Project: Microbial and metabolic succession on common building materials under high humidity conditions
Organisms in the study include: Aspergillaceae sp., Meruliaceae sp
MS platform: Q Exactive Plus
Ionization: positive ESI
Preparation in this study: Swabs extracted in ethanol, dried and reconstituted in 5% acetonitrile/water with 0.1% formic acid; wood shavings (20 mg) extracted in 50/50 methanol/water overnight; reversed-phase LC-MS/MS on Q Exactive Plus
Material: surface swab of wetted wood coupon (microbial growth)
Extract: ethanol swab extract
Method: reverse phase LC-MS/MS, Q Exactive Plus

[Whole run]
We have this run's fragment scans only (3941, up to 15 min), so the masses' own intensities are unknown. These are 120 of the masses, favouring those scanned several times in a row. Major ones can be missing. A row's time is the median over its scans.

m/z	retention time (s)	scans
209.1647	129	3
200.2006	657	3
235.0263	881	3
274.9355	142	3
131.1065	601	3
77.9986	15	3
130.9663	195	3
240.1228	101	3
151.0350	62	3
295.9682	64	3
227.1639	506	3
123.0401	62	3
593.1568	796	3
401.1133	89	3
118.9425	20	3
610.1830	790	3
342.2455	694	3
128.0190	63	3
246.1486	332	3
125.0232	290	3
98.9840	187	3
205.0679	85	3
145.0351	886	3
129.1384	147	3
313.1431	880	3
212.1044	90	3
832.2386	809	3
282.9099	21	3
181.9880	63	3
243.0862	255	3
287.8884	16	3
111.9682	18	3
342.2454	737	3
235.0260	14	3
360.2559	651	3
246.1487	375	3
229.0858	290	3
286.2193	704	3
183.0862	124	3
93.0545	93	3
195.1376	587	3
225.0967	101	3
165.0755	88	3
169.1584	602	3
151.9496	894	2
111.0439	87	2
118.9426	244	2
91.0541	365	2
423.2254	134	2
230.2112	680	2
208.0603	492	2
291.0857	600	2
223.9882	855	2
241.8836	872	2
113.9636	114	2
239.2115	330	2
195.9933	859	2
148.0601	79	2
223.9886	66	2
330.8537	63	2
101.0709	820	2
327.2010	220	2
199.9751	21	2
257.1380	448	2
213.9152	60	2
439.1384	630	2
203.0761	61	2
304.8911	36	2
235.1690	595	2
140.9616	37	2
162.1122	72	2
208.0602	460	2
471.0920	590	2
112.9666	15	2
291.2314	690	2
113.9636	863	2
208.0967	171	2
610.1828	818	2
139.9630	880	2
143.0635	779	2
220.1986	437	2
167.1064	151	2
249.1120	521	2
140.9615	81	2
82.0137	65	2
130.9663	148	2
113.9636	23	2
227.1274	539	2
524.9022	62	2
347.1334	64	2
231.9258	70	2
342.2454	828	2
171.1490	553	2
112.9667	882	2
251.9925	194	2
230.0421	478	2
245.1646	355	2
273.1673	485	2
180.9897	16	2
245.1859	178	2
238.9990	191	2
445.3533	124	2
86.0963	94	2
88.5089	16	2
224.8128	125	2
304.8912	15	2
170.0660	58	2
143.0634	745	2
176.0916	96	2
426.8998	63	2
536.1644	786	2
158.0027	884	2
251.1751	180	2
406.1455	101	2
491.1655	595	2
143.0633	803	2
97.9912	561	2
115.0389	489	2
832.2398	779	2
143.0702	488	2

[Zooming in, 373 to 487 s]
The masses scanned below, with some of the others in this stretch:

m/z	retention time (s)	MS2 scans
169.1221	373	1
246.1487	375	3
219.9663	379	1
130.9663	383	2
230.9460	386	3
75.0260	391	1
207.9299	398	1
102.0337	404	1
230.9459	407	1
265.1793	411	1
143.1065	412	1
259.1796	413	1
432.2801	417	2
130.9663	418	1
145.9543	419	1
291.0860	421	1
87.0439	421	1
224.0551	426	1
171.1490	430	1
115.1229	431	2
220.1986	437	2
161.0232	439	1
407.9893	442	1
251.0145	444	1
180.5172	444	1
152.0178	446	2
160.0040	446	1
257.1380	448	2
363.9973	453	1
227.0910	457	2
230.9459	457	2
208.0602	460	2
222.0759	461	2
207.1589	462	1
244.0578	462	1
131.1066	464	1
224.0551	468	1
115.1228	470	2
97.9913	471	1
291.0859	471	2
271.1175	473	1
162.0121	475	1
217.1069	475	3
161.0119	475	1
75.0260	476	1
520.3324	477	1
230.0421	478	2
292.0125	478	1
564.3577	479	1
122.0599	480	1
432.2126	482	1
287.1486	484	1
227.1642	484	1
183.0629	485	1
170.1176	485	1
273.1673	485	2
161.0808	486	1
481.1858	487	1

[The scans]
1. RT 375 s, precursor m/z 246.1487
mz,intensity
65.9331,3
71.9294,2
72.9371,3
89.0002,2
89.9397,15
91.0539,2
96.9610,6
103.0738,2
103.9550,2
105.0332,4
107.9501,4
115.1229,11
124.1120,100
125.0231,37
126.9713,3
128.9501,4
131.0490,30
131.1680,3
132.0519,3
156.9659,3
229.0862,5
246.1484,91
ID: Likely formula C15H19NO2 ([M+H]+, ion C15H20NO2+). Likely class: Benzene and substituted derivatives.
Ranked candidates for C15H19NO2 [M+H]+: 0.41 3beta-Benzoyloxytropane, CN1C2CCC1CC(OC(=O)c1ccccc1)C2; 0.03 [(1R,5R)-8-methyl-8-azabicyclo[3.2.1]octan-1-yl] benzoate, CN1C2CCCC1(OC(=O)c1ccccc1)CC2; 0.56 none of these
Peak assignments: 246.1484 precursor; 131.0490 C9H7O+; 124.1120 C8H14N+; 105.0332 C7H5O+

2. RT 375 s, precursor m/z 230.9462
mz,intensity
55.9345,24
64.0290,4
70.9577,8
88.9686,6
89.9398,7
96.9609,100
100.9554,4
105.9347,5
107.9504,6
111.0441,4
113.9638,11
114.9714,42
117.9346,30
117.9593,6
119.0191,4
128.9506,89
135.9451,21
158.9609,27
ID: Likely inorganic or metal-containing ion.

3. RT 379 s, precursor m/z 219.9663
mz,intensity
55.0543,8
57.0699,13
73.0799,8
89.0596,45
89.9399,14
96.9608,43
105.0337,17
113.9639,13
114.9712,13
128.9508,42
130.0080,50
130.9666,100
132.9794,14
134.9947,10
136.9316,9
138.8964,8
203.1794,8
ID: Likely iron adduct ion: FeC5H8O6+.

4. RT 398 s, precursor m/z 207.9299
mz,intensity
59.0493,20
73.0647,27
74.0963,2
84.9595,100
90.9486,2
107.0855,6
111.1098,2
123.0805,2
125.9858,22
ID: No confident formula. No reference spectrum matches.

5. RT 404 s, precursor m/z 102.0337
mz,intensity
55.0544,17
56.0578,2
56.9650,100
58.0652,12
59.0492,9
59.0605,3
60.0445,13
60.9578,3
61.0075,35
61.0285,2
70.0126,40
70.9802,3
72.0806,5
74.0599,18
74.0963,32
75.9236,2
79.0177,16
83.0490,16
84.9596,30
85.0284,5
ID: No confident formula. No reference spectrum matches.

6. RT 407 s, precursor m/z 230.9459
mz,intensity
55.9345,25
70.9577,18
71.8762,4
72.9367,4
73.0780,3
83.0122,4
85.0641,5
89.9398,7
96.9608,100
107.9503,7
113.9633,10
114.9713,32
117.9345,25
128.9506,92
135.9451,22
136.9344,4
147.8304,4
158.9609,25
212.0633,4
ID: Likely inorganic or metal-containing ion.

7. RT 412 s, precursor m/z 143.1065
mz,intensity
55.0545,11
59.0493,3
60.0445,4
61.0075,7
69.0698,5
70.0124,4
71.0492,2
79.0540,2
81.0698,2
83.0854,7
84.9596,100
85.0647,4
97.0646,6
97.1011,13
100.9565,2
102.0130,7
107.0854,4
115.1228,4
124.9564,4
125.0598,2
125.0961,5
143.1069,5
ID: Likely formula C8H14O2 ([M+H]+, ion C8H15O2+). Much of the strong signal is not assigned to this ion.

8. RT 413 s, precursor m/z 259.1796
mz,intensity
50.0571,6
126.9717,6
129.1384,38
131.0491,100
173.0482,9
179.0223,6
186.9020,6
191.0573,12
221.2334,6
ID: Fragments with one fitting formula: 129.1384 C7H17N2+. Formula candidates: C16H23N2O+, score 0.29. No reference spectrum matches.

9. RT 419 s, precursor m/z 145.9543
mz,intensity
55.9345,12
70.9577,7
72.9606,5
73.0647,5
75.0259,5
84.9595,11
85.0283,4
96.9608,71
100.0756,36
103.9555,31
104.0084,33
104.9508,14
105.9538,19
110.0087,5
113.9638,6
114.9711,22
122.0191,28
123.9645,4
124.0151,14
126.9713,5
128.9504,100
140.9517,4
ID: Likely inorganic or metal-containing ion.

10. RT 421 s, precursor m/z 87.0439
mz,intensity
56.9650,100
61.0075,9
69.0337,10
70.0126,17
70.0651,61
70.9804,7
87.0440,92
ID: Losses from the precursor: H2O to 69.0337. Fragments with one fitting formula: 69.0337 C4H5O+. No confident formula. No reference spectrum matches.

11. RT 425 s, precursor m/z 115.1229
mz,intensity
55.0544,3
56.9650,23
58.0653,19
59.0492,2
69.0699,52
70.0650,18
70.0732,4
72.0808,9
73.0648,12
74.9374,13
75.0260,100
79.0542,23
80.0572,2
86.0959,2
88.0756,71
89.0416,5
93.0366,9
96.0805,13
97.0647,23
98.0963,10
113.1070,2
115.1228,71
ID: The ion is C6H15N2+.

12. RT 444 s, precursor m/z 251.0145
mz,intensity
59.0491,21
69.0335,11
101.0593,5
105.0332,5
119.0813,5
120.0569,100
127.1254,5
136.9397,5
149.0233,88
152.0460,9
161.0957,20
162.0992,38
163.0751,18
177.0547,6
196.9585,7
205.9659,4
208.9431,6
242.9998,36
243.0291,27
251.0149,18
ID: Fragments with one fitting formula: 69.0335 C4H5O+. No confident formula. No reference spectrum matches.

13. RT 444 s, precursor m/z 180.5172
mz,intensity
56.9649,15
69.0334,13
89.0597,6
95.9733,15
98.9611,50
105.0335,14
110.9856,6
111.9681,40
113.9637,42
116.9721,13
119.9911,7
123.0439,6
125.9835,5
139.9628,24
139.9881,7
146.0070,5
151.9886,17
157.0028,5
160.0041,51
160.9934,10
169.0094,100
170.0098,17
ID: No confident formula. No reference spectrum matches.

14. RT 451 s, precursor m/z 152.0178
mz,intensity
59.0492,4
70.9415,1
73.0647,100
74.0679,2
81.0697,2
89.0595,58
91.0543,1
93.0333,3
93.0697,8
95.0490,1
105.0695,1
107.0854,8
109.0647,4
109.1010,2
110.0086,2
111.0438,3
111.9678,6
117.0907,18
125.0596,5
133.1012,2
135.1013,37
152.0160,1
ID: No confident formula. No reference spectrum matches.

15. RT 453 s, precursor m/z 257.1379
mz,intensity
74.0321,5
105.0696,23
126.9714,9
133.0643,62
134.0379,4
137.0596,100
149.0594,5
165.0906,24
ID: Tentatively 2-[4-(3-Hydroxypropyl)-2-methoxyphenoxy]-1,3-propanediol, COc1cc(CCCO)ccc1OC(CO)CO (C13H20O5, [M+H]+). Likely class: Phenol ethers.
Ranked candidates for C13H20O5 [M+H]+: 0.64 2-[4-(3-Hydroxypropyl)-2-methoxyphenoxy]-1,3-propanediol, COc1cc(CCCO)ccc1OC(CO)CO; 0.36 none of these
Peak assignments: 165.0906 C10H13O2+ loss of C3H8O3; 137.0596 C8H9O2+; 133.0643 C9H9O+; 105.0696 C8H9+

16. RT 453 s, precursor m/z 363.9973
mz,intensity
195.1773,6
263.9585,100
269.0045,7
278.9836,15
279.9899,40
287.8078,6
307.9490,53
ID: Likely inorganic or metal-containing ion.

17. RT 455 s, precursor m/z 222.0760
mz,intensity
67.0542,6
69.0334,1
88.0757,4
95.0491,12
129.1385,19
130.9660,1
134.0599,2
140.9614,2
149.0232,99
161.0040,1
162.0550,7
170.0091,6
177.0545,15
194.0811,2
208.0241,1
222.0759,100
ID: The ion is C11H12NO4+.
Peak assignments: 222.0759 precursor; 177.0545 C10H9O3+ loss of CH3NO; 162.0550 C9H8NO2+ loss of C2H4O2; 149.0232 C8H5O3+ loss of C3H7NO; 95.0491 C6H7O+; 67.0542 C5H7+

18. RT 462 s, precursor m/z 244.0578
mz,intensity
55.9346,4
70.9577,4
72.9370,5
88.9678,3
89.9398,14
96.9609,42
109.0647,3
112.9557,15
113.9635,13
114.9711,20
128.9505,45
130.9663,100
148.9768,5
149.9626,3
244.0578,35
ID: The ion is C11H11NNaO4+. This ion alone may not settle the call. Much of the strong signal is not assigned to this ion.

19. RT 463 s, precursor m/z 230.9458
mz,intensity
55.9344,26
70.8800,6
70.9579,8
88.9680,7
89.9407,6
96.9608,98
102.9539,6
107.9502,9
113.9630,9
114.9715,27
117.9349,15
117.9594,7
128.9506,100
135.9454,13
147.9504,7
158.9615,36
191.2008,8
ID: Likely inorganic or metal-containing ion.

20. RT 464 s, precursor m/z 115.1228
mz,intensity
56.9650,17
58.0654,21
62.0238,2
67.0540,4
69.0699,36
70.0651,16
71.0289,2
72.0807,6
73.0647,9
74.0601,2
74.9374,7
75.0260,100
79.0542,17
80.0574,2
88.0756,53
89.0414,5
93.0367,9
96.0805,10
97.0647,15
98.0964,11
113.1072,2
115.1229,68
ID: The ion is C6H15N2+.

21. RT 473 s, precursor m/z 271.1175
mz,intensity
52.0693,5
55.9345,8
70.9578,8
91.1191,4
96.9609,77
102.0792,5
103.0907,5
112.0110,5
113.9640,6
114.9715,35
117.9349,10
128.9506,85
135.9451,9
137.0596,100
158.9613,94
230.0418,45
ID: The ion is C13H19O6+. This scan alone may not settle the call. Much of the strong signal is not assigned to this ion.

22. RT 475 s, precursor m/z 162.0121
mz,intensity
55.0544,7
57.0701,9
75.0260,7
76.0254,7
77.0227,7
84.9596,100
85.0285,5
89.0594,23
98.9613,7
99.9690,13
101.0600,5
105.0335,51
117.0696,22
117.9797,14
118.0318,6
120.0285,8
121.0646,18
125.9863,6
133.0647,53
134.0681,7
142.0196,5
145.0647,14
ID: No confident formula. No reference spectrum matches.

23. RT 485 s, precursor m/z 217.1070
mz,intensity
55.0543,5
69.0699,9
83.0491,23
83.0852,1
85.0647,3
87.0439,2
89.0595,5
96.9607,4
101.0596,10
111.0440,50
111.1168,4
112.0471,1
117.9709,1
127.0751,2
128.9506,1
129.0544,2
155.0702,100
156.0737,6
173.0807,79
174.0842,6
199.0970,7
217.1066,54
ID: The ion is C10H17O5+.
Peak assignments: 217.1066 precursor; 199.0970 C10H15O4+ loss of H2O; 173.0807 C8H13O4+ loss of C2H4O; 155.0702 C8H11O3+ loss of C2H6O2; 111.0440 C6H7O2+; 101.0596 C5H9O2+; 89.0595 C4H9O2+; 83.0491 C5H7O+; 69.0699 C5H9+; 55.0543 C4H7+

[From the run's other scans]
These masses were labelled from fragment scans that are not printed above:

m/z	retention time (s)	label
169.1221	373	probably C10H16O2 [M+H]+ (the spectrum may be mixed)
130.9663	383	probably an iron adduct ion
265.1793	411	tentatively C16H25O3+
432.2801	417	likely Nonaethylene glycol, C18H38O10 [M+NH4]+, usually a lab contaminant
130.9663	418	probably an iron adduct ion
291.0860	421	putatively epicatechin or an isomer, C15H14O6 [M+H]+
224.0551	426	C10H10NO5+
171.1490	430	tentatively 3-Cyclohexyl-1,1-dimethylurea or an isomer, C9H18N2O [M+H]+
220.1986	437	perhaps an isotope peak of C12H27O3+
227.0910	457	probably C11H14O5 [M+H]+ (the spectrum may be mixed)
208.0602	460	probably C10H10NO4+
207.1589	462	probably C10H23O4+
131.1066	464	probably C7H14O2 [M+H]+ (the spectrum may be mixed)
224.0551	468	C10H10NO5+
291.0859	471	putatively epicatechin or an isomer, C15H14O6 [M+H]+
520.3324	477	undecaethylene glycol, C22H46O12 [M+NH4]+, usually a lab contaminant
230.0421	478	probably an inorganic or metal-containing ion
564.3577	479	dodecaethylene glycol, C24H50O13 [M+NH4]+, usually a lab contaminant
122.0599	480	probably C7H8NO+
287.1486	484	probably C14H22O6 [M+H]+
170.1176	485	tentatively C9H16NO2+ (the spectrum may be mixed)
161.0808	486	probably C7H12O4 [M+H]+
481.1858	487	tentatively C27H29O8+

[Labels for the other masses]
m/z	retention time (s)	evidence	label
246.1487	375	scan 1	probably C15H19NO2 [M+H]+
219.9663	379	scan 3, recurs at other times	probably an iron adduct ion (perhaps background, or a peak's tail)
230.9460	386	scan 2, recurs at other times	probably an inorganic or metal-containing ion (perhaps background, or a peak's tail)
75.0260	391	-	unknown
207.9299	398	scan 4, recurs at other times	unknown (perhaps background, or a peak's tail)
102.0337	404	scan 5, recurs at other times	unknown (perhaps background, or a peak's tail)
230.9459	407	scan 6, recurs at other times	probably an inorganic or metal-containing ion (perhaps background, or a peak's tail)
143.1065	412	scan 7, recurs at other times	probably C8H14O2 [M+H]+ (the spectrum may be mixed) (perhaps background, or a peak's tail)
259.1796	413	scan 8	unknown
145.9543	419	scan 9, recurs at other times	probably an inorganic or metal-containing ion (perhaps background, or a peak's tail)
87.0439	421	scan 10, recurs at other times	unknown (perhaps background, or a peak's tail)
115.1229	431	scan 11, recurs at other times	probably C6H15N2+ (perhaps background, or a peak's tail)
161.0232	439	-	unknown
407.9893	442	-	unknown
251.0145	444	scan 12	unknown
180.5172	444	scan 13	unknown
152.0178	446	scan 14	unknown
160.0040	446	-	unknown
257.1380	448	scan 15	tentatively 2-[4-(3-Hydroxypropyl)-2-methoxyphenoxy]-1,3-propanediol, C13H20O5 [M+H]+
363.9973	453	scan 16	probably an inorganic or metal-containing ion
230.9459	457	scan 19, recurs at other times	probably an inorganic or metal-containing ion (perhaps background, or a peak's tail)
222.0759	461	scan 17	C11H12NO4+
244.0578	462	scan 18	probably C11H11NNaO4+ (the spectrum may be mixed)
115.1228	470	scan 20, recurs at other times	probably C6H15N2+ (perhaps background, or a peak's tail)
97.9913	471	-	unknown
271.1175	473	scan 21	probably C13H19O6+ (the spectrum may be mixed)
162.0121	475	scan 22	unknown
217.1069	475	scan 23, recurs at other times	C10H17O5+ (perhaps background, or a peak's tail)
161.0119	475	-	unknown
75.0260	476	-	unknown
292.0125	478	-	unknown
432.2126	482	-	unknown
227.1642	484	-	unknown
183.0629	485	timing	probably [M+Na]+ of the molecule that gives 161.0808 (C7H12O4)
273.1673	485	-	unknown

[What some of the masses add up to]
- At 486 s, 2 masses probably come from one molecule, C7H12O4: 161.0808 [M+H]+ and 183.0629 [M+Na]+.